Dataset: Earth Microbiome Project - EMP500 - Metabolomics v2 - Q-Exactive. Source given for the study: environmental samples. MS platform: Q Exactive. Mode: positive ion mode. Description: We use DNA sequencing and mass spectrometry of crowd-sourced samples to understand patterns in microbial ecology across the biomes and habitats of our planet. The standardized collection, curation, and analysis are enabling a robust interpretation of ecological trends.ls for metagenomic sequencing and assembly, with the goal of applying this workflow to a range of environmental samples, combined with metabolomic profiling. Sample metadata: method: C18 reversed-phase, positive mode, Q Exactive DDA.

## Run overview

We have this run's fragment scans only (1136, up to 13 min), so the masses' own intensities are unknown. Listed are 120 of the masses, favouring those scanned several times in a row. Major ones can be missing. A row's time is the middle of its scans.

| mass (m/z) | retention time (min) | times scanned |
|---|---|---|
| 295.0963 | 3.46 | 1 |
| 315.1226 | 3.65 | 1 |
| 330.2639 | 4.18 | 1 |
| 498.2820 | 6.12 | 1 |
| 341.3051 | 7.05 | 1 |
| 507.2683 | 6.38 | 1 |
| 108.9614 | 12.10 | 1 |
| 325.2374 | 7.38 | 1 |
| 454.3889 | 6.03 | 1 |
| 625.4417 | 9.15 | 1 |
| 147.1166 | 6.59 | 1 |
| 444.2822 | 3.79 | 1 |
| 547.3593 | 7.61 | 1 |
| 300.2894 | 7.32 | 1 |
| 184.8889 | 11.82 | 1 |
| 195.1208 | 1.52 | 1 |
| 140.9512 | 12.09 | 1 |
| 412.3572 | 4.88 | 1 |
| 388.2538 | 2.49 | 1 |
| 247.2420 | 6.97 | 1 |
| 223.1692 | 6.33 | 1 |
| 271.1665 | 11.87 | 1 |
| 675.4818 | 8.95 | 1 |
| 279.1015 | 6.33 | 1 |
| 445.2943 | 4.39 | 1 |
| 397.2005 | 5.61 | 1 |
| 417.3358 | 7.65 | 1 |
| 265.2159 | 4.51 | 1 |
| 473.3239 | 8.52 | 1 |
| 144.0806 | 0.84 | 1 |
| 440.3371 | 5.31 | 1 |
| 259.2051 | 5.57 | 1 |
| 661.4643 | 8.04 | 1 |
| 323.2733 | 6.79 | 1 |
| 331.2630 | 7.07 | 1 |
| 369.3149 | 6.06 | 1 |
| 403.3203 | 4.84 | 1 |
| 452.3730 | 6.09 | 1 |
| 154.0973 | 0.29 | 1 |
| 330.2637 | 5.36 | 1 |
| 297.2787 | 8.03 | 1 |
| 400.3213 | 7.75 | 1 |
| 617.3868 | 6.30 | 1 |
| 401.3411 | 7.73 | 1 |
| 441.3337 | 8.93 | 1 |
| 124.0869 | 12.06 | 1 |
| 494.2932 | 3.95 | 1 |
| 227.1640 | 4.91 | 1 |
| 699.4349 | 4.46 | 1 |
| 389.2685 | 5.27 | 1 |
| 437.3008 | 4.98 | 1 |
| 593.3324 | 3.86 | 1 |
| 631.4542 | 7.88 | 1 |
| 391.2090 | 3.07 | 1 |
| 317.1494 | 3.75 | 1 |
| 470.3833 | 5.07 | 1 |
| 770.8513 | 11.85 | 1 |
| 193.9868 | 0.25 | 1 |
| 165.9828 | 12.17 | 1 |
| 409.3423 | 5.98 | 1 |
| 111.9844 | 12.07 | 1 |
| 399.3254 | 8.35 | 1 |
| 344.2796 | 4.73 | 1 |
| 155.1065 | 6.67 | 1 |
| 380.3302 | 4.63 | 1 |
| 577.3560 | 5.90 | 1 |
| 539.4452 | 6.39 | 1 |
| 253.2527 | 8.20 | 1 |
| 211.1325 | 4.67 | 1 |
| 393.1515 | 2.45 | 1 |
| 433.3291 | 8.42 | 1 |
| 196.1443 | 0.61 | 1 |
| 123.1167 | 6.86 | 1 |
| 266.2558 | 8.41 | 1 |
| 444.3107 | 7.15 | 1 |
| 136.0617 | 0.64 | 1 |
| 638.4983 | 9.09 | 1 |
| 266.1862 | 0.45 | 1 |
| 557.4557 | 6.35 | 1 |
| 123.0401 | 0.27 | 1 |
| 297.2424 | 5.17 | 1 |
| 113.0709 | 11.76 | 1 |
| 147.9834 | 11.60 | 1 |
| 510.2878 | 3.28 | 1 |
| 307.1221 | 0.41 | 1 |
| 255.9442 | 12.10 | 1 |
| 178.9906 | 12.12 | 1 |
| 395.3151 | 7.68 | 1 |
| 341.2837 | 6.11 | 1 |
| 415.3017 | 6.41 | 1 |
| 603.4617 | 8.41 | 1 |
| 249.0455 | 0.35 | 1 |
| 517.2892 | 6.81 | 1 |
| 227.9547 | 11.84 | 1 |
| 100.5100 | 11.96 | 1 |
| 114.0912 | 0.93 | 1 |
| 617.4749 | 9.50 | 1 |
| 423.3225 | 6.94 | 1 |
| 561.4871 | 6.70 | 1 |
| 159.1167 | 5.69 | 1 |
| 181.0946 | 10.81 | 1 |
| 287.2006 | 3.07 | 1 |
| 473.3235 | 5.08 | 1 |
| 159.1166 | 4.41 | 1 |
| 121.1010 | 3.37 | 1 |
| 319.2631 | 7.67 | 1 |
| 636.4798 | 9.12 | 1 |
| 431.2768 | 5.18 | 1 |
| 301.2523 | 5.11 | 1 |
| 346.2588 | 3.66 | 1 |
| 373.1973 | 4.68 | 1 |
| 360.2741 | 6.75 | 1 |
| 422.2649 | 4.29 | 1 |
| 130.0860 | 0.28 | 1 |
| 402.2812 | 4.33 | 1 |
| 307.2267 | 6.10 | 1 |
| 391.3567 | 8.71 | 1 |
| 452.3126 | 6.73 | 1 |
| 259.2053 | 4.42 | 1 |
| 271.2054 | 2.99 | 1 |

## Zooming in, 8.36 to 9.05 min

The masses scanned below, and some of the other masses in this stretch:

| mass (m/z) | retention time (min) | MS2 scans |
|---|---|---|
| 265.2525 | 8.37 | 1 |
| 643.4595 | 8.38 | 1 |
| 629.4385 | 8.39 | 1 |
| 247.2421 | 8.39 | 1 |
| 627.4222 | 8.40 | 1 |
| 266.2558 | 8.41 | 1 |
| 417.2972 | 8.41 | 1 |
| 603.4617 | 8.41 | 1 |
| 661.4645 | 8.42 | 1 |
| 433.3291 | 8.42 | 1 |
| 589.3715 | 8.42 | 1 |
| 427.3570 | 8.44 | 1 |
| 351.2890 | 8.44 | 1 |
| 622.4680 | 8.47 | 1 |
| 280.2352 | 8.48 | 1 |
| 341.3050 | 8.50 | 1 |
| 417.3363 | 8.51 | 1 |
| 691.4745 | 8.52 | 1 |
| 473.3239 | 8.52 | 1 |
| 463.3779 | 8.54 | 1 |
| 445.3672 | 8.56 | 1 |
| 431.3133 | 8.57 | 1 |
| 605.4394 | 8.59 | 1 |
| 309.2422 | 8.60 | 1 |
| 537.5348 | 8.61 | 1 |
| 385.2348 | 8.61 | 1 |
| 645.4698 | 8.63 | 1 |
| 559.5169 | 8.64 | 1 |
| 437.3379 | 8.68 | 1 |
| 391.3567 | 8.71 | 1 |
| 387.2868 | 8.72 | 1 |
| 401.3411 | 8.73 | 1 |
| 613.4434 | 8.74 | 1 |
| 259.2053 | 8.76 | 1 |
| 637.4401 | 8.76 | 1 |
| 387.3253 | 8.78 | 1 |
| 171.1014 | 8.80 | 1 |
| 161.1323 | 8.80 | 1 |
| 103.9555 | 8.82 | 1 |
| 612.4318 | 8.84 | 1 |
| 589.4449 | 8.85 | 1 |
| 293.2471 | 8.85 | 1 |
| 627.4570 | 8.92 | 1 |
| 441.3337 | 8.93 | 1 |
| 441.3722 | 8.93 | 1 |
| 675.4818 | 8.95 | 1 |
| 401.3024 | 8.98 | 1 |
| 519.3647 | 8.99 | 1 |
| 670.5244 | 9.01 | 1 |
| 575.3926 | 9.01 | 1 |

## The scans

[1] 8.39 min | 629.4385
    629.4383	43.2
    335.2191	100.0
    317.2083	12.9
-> Ion C36H62NaO7+, likely [M+Na]+ of C36H62O7; structure open. (p = 0.95). Class: Fatty Acyls.
Structure candidates for C36H62O7 [M+Na]+, most likely first: CCCCCC1OC1CC=CCCCCCCCC(=O)OOC(=O)CCCCCCCC1OC1CC1OC1CCCCC (in silico) 9%; CCCCCC1OC1CC=CCCCCCCCC(=O)OOOC(=O)CCCCCCCC=CCC1OC1CCCCC (in silico) 7%; something else 84%
Assigned peaks: 629.4383 = precursor; 335.2191 = C18H32NaO4+; 317.2083 = C18H30NaO3+

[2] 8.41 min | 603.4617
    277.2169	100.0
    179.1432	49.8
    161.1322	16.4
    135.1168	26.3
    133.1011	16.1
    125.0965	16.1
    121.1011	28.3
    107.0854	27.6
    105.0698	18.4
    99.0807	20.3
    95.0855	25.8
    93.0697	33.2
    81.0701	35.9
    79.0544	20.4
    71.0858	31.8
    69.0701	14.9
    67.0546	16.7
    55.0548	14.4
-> Ion formula probably C37H63O6+. (p = 0.74).
Assigned peaks: 277.2169 = C18H29O2+; 179.1432 = C12H19O+; 161.1322 = C12H17+; 135.1168 = C10H15+; 133.1011 = C10H13+; 125.0965 = C8H13O+; 107.0854 = C8H11+; 105.0698 = C8H9+; 99.0807 = C6H11O+; 95.0855 = C7H11+; 93.0697 = C7H9+; 81.0701 = C6H9+; 79.0544 = C6H7+; 71.0858 = C5H11+; 69.0701 = C5H9+; 67.0546 = C5H7+; 55.0548 = C4H7+

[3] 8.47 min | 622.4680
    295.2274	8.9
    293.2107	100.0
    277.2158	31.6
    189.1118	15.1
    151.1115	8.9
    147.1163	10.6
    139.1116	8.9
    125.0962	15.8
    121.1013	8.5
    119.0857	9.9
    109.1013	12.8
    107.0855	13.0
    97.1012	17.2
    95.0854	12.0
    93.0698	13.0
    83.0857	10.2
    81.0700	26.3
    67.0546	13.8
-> Ion C36H64NO7+, likely [M+NH4]+ of C36H60O7; structure open. (p = 0.94).
Assigned peaks: 295.2274 = C18H31O3+; 293.2107 = C18H29O3+; 277.2158 = C18H29O2+; 189.1118 = C9H17O4+; 151.1115 = C10H15O+; 147.1163 = C11H15+; 139.1116 = C9H15O+; 125.0962 = C8H13O+; 119.0857 = C9H11+; 109.1013 = C8H13+; 107.0855 = C8H11+; 97.1012 = C7H13+; 95.0854 = C7H11+; 93.0698 = C7H9+; 83.0857 = C6H11+; 81.0700 = C6H9+; 67.0546 = C5H7+

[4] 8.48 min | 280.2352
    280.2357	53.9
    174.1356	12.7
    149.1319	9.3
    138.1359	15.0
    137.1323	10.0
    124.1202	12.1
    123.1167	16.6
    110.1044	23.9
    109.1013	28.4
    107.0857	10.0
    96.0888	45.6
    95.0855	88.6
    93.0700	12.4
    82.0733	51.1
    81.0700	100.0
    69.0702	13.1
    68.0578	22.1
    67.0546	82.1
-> The ion is C18H31O2+. The selected precursor is its M+1 isotope peak. (p = 0.98)

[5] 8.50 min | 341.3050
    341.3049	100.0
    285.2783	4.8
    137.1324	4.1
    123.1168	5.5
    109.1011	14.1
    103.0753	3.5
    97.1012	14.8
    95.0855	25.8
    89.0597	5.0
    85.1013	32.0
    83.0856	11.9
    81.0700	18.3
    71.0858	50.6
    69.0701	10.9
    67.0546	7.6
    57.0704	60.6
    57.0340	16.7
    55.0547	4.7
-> A weak lead: MG 18:0, C21H42O4, [M+H-H2O]+. (p = 0.61).
Assigned peaks: 341.3049 = precursor; 285.2783 = C18H37O2+ loss of C3H4O; 137.1324 = C10H17+; 123.1168 = C9H15+; 109.1011 = C8H13+; 103.0753 = C5H11O2+; 97.1012 = C7H13+; 95.0855 = C7H11+; 85.1013 = C6H13+; 83.0856 = C6H11+; 81.0700 = C6H9+; 71.0858 = C5H11+; 69.0701 = C5H9+; 67.0546 = C5H7+; 57.0704 = C4H9+; 57.0340 = C3H5O+; 55.0547 = C4H7+

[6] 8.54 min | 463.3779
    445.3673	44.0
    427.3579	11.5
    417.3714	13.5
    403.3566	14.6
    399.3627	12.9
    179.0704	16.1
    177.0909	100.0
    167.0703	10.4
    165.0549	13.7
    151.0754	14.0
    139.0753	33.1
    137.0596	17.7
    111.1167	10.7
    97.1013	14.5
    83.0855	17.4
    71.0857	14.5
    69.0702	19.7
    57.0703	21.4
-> The ion is C29H51O4+. (p = 0.99).
Assigned peaks: 445.3673 = C29H49O3+ loss of H2O; 427.3579 = C29H47O2+ loss of 2 H2O; 417.3714 = C28H49O2+ loss of CH2O2; 403.3566 = C27H47O2+ loss of C2H4O2; 399.3627 = C28H47O+ loss of CH2O2 + H2O; 179.0704 = C10H11O3+; 177.0909 = C11H13O2+; 167.0703 = C9H11O3+; 165.0549 = C9H9O3+; 151.0754 = C9H11O2+; 139.0753 = C8H11O2+; 137.0596 = C8H9O2+; 111.1167 = C8H15+; 97.1013 = C7H13+; 83.0855 = C6H11+; 71.0857 = C5H11+; 69.0702 = C5H9+; 57.0703 = C4H9+

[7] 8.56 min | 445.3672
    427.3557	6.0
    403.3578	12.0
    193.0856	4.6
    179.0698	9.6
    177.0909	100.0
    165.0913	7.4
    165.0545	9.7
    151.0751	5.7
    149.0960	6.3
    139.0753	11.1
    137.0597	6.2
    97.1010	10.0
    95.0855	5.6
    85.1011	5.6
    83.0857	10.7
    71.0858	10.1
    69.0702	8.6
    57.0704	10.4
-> The ion is C29H49O3+. (p = 1.00).
Assigned peaks: 427.3557 = C29H47O2+ loss of H2O; 403.3578 = C27H47O2+ loss of C2H2O; 193.0856 = C11H13O3+; 179.0698 = C10H11O3+; 177.0909 = C11H13O2+; 165.0913 = C10H13O2+; 165.0545 = C9H9O3+; 151.0751 = C9H11O2+; 149.0960 = C10H13O+; 139.0753 = C8H11O2+; 137.0597 = C8H9O2+; 97.1010 = C7H13+; 95.0855 = C7H11+; 85.1011 = C6H13+; 83.0857 = C6H11+; 71.0858 = C5H11+; 69.0702 = C5H9+; 57.0704 = C4H9+

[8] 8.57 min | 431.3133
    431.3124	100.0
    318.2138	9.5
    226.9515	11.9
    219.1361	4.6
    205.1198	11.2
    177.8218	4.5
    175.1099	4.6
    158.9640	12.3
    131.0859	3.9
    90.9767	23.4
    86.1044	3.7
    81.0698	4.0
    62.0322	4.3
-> The ion is C25H44NaO4+. This ion alone may not settle the call.

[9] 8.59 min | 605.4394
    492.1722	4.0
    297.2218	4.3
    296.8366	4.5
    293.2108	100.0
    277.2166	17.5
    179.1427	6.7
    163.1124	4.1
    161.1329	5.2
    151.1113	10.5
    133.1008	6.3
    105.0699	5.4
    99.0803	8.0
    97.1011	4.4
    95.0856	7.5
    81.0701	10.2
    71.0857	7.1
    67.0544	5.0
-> Small ions: 151.1113 C10H15O+, 133.1008 C10H13+, 105.0699 C8H9+, 99.0803 C6H11O+, 95.0856 C7H11+, 81.0701 C6H9+, 71.0857 C5H11+, 67.0544 C5H7+. Candidate ion formulas, none certain: C36H61O7+ 0.22; C34H62NaO7+ 0.09.

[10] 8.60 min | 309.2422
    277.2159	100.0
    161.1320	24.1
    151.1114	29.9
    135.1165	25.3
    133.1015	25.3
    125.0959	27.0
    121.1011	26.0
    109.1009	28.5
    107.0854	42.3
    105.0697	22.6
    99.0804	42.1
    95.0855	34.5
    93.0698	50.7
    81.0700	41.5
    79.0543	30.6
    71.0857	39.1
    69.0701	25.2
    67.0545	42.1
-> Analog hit: FA 18:3;O | [M+H]+ | delta +14.0157 | +CH2. So [M+H]+ of C19H32O3. Probably one more CH2 (methylated form or homolog); the site is not known. The formula is firmer than the structure.
Assigned peaks: 277.2159 = C18H29O2+ loss of CH4O; 161.1320 = C12H17+ loss of C7H16O3; 151.1114 = C10H15O+ loss of C9H18O2; 135.1165 = C10H15+ loss of C9H18O3; 133.1015 = C10H13+ loss of C9H20O3; 125.0959 = C8H13O+ loss of C11H20O2; 109.1009 = C8H13+; 107.0854 = C8H11+; 105.0697 = C8H9+; 99.0804 = C6H11O+; 95.0855 = C7H11+; 93.0698 = C7H9+; 81.0700 = C6H9+; 79.0543 = C6H7+; 71.0857 = C5H11+; 69.0701 = C5H9+; 67.0545 = C5H7+

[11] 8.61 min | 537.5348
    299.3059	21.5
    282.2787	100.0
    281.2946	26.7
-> Likely N-[2-(hexadecanoylamino)ethyl]hexadecanamide, CCCCCCCCCCCCCCCC(=O)NCCNC(=O)CCCCCCCCCCCCCCC or a close isomer (C34H68N2O2, [M+H]+). (p = 0.72).
Assigned peaks: 299.3059 = C18H39N2O+; 282.2787 = C18H36NO+; 281.2946 = C18H37N2+

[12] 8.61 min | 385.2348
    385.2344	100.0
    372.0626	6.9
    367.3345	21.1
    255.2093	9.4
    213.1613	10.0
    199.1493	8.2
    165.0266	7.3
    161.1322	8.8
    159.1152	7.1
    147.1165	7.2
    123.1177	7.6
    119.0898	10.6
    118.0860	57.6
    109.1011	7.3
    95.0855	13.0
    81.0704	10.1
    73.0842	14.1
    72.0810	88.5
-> Ion formula probably C22H34NaO4+. This scan alone may not settle the call. Some main peaks are unassigned, so the spectrum may be mixed.

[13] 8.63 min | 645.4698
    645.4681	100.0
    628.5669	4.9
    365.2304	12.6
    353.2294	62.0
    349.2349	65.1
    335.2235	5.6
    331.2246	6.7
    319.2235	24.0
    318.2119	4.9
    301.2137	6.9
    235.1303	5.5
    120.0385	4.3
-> Ion formula probably C37H66NaO7+. (p = 0.51).
Assigned peaks: 645.4681 = precursor; 365.2304 = C19H34NaO5+; 353.2294 = C18H34NaO5+; 349.2349 = C19H34NaO4+; 331.2246 = C19H32NaO3+; 319.2235 = C18H32NaO3+; 301.2137 = C18H30NaO2+; 235.1303 = C12H20NaO3+

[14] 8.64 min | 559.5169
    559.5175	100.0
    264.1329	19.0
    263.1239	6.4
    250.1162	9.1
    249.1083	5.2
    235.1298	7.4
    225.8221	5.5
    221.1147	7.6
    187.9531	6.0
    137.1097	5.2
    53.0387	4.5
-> Elutes with scan 11, and together they fit one molecule, C34H68N2O2, as [M+H]+ there and [M+Na]+ here. So this ion is probably C34H68N2NaO2+.

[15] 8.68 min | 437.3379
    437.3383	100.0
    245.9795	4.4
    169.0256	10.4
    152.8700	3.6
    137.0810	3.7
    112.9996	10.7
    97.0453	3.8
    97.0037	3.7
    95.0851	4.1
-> Ion C28H46NaO2+, likely [M+Na]+ of C28H46O2; structure open. This ion alone may not settle the call. (p = 0.73).
Assigned peaks: 437.3383 = precursor; 169.0256 = C9H6NaO2+; 95.0851 = C7H11+

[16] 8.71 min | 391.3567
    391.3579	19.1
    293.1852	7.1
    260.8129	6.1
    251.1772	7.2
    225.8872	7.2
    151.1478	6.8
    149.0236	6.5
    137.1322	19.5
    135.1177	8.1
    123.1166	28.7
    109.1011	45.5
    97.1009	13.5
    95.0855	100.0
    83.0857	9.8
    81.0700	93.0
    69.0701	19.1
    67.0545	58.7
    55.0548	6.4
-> The ion is C26H47O2+. (p = 0.98).
Assigned peaks: 391.3579 = precursor; 151.1478 = C11H19+; 137.1322 = C10H17+; 135.1177 = C10H15+; 123.1166 = C9H15+; 109.1011 = C8H13+; 97.1009 = C7H13+; 95.0855 = C7H11+; 83.0857 = C6H11+; 81.0700 = C6H9+; 69.0701 = C5H9+; 67.0545 = C5H7+; 55.0548 = C4H7+

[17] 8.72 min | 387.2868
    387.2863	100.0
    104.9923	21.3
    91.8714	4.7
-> The ion is C23H40NaO3+. This ion alone may not settle the call.

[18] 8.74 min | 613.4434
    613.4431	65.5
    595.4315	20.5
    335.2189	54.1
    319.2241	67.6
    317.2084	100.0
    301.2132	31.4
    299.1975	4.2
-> Ion C36H62NaO6+, likely [M+Na]+ of C36H62O6; structure open. (p = 0.94).
Assigned peaks: 613.4431 = precursor; 595.4315 = C36H60NaO5+ loss of H2O; 335.2189 = C18H32NaO4+; 319.2241 = C18H32NaO3+; 317.2084 = C18H30NaO3+; 301.2132 = C18H30NaO2+; 299.1975 = C18H28NaO2+

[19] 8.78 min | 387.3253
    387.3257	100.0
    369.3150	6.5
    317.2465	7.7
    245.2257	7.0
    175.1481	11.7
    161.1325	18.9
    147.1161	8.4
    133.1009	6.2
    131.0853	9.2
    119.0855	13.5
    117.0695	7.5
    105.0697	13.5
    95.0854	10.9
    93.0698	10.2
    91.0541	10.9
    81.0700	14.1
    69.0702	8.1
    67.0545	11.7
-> The ion is C26H43O2+. (p = 0.91).
Assigned peaks: 387.3257 = precursor; 369.3150 = C26H41O+ loss of H2O; 317.2465 = C21H33O2+ loss of C5H10; 245.2257 = C18H29+ loss of C8H14O2; 175.1481 = C13H19+; 161.1325 = C12H17+; 147.1161 = C11H15+; 133.1009 = C10H13+; 131.0853 = C10H11+; 119.0855 = C9H11+; 117.0695 = C9H9+; 105.0697 = C8H9+; 95.0854 = C7H11+; 93.0698 = C7H9+; 91.0541 = C7H7+; 81.0700 = C6H9+; 69.0702 = C5H9+; 67.0545 = C5H7+

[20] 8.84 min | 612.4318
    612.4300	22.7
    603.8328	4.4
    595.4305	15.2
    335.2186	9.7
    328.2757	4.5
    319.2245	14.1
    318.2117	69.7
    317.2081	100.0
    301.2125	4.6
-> Ion formula probably C36H60NaO6+. The selected precursor is its M+1 isotope peak. (p = 0.74)

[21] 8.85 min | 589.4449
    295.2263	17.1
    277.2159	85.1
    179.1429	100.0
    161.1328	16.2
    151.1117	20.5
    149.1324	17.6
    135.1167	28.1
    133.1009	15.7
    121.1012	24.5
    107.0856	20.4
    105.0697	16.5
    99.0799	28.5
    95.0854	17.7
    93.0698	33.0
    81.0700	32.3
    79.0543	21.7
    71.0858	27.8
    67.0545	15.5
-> The ion is C36H61O6+. (p = 0.99).
Assigned peaks: 295.2263 = C18H31O3+; 277.2159 = C18H29O2+; 179.1429 = C12H19O+; 161.1328 = C12H17+; 151.1117 = C10H15O+; 149.1324 = C11H17+; 135.1167 = C10H15+; 133.1009 = C10H13+; 107.0856 = C8H11+; 105.0697 = C8H9+; 99.0799 = C6H11O+; 95.0854 = C7H11+; 93.0698 = C7H9+; 81.0700 = C6H9+; 79.0543 = C6H7+; 71.0858 = C5H11+; 67.0545 = C5H7+

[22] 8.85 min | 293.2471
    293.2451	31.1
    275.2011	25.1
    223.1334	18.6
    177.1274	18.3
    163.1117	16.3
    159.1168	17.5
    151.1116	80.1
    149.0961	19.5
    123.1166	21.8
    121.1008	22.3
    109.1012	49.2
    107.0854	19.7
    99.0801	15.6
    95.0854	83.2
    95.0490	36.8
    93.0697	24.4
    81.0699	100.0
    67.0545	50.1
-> A weak lead: FA 18:3 methyl ester, C19H32O2, [M+H]+. (p = 0.57).
Assigned peaks: 293.2451 = precursor; 177.1274 = C12H17O+ loss of C7H16O; 163.1117 = C11H15O+ loss of C8H18O; 159.1168 = C12H15+; 151.1116 = C10H15O+ loss of C9H18O; 149.0961 = C10H13O+ loss of C9H20O; 123.1166 = C9H15+ loss of C10H18O2; 109.1012 = C8H13+ loss of C11H20O2; 107.0854 = C8H11+ loss of C11H22O2; 99.0801 = C6H11O+ loss of C13H22O; 95.0854 = C7H11+ loss of C12H22O2; 95.0490 = C6H7O+ loss of C13H26O; 93.0697 = C7H9+; 81.0699 = C6H9+; 67.0545 = C5H7+

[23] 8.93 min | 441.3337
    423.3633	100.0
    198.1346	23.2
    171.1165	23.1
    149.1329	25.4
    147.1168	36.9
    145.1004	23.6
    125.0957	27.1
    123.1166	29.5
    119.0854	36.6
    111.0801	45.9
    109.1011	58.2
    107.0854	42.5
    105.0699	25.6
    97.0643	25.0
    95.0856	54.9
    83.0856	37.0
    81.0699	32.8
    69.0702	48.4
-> Ion formula probably C27H46NaO3+. This ion alone may not settle the call. (p = 0.83).
Assigned peaks: 171.1165 = C13H15+; 149.1329 = C11H17+; 147.1168 = C11H15+; 145.1004 = C11H13+; 125.0957 = C8H13O+; 123.1166 = C9H15+; 119.0854 = C9H11+; 111.0801 = C7H11O+; 109.1011 = C8H13+; 107.0854 = C8H11+; 105.0699 = C8H9+; 97.0643 = C6H9O+; 95.0856 = C7H11+; 83.0856 = C6H11+; 81.0699 = C6H9+; 69.0702 = C5H9+

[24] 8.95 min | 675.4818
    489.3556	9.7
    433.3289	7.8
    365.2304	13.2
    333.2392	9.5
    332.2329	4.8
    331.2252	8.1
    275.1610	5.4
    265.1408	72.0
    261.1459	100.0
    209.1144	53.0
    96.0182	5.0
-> Ion formula probably C38H68NaO8+. (p = 0.67).
Assigned peaks: 489.3556 = C28H50NaO5+ loss of C10H18O3; 433.3289 = C25H46NaO4+; 365.2304 = C19H34NaO5+; 333.2392 = C19H34NaO3+; 331.2252 = C19H32NaO3+; 275.1610 = C15H24NaO3+; 265.1408 = C13H22NaO4+; 261.1459 = C14H22NaO3+; 209.1144 = C10H18NaO3+

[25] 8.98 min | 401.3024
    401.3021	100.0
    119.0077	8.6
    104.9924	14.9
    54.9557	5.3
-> The ion is C24H42NaO3+. This ion alone may not settle the call.

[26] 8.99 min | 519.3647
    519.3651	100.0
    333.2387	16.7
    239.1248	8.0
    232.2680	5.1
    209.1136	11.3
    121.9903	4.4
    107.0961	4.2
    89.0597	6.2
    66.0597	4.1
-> Ion formula probably C29H52NaO6+. This ion alone may not settle the call.

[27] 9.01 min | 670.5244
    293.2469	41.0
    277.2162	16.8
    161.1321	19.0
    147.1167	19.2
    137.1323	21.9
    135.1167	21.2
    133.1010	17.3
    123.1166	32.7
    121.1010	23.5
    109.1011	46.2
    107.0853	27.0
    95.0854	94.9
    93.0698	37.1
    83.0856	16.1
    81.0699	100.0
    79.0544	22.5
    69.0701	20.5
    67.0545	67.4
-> Ion C38H72NO8+, likely [M+NH4]+ of C38H68O8; structure open. (p = 0.77).
Assigned peaks: 293.2469 = C19H33O2+; 277.2162 = C18H29O2+; 161.1321 = C12H17+; 147.1167 = C11H15+; 137.1323 = C10H17+; 135.1167 = C10H15+; 133.1010 = C10H13+; 123.1166 = C9H15+; 109.1011 = C8H13+; 107.0853 = C8H11+; 95.0854 = C7H11+; 93.0698 = C7H9+; 83.0856 = C6H11+; 81.0699 = C6H9+; 79.0544 = C6H7+; 69.0701 = C5H9+; 67.0545 = C5H7+

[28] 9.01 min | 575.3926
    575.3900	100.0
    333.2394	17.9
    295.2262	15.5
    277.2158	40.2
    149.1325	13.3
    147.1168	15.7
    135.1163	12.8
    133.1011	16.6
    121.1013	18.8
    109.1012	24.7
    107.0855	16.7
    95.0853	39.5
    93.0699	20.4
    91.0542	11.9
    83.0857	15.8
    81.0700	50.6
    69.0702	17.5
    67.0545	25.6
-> Small ions: 149.1325 C11H17+, 147.1168 C11H15+, 135.1163 C10H15+, 133.1011 C10H13+, 109.1012 C8H13+, 107.0855 C8H11+, 95.0853 C7H11+, 93.0699 C7H9+, 91.0542 C7H7+, 83.0857 C6H11+, 81.0700 C6H9+, 69.0702 C5H9+, 67.0545 C5H7+. Possible markers: 91.0542 (benzyl or tropylium). Candidate ion formulas, none certain: C34H55O7+ 0.25.

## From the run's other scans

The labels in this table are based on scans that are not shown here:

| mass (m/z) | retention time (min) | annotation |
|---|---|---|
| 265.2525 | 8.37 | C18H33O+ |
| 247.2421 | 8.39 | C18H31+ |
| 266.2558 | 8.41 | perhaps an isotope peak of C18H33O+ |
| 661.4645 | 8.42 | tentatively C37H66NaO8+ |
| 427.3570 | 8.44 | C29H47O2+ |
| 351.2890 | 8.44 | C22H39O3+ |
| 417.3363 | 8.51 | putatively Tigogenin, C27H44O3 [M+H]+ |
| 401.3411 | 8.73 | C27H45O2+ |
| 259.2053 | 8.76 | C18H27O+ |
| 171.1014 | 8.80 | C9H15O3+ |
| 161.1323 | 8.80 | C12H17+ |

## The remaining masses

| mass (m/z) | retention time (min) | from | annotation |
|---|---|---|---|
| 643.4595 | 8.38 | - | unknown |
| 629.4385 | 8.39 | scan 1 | probably C36H62O7 [M+Na]+ |
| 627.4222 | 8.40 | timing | probably [M+Na]+ of the molecule that gives 622.4680 (C36H60O7) |
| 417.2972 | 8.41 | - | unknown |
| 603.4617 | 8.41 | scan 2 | tentatively C37H63O6+ |
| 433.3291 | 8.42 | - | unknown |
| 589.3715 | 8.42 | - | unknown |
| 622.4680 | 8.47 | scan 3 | probably C36H60O7 [M+NH4]+ |
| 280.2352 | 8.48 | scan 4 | perhaps an isotope peak of C18H31O2+ |
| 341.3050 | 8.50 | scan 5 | tentatively MG 18:0, C21H42O4 [M+H-H2O]+ |
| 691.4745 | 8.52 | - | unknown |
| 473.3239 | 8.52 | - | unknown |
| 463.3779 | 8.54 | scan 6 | C29H51O4+ |
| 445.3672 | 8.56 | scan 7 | C29H49O3+ |
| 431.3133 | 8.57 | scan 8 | probably C25H44NaO4+ |
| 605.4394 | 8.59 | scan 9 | unknown |
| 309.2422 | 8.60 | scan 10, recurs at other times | probably C19H32O3 [M+H]+ (perhaps background, or a peak's tail) |
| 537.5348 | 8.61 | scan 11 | likely N-[2-(hexadecanoylamino)ethyl]hexadecanamide or an isomer, C34H68N2O2 [M+H]+, usually a lab contaminant |
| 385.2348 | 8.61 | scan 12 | tentatively C22H34NaO4+ (the spectrum may be mixed) |
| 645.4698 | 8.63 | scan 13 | tentatively C37H66NaO7+ |
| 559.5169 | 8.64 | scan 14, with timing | probably [M+Na]+ of the molecule that gives 537.5348 (likely N-[2-(hexadecanoylamino)ethyl]hexadecanamide or an isomer), usually a lab contaminant |
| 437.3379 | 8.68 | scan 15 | probably C28H46O2 [M+Na]+ |
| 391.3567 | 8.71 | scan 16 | C26H47O2+ |
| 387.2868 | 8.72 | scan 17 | probably C23H40NaO3+ |
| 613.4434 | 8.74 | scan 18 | probably C36H62O6 [M+Na]+ |
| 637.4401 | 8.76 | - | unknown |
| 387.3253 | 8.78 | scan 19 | C26H43O2+ |
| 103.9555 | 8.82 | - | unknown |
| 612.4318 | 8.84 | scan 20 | perhaps an isotope peak of C36H60NaO6+ |
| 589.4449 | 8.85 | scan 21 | C36H61O6+ |
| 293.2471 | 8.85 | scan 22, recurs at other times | tentatively FA 18:3 methyl ester, C19H32O2 [M+H]+ (perhaps background, or a peak's tail) |
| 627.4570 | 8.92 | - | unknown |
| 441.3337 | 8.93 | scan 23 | tentatively C27H46NaO3+ |
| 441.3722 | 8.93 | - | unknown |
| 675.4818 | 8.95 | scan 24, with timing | probably [M+Na]+ of the molecule that gives 670.5244 (C38H68O8) |
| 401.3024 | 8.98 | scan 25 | probably C24H42NaO3+ |
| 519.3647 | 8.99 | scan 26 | tentatively C29H52NaO6+ |
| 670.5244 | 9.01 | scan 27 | probably C38H68O8 [M+NH4]+ |
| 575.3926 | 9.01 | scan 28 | unknown |

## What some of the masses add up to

- At 8.47 min, 2 masses probably come from one molecule, C36H60O7: 622.4680 [M+NH4]+ and 627.4222 [M+Na]+.
- At 8.61 min, 2 masses probably come from one molecule, likely N-[2-(hexadecanoylamino)ethyl]hexadecanamide or an isomer (C34H68N2O2), usually a lab contaminant: 537.5348 [M+H]+ and 559.5169 [M+Na]+.
- At 9.01 min, 2 masses probably come from one molecule, C38H68O8: 670.5244 [M+NH4]+ and 675.4818 [M+Na]+.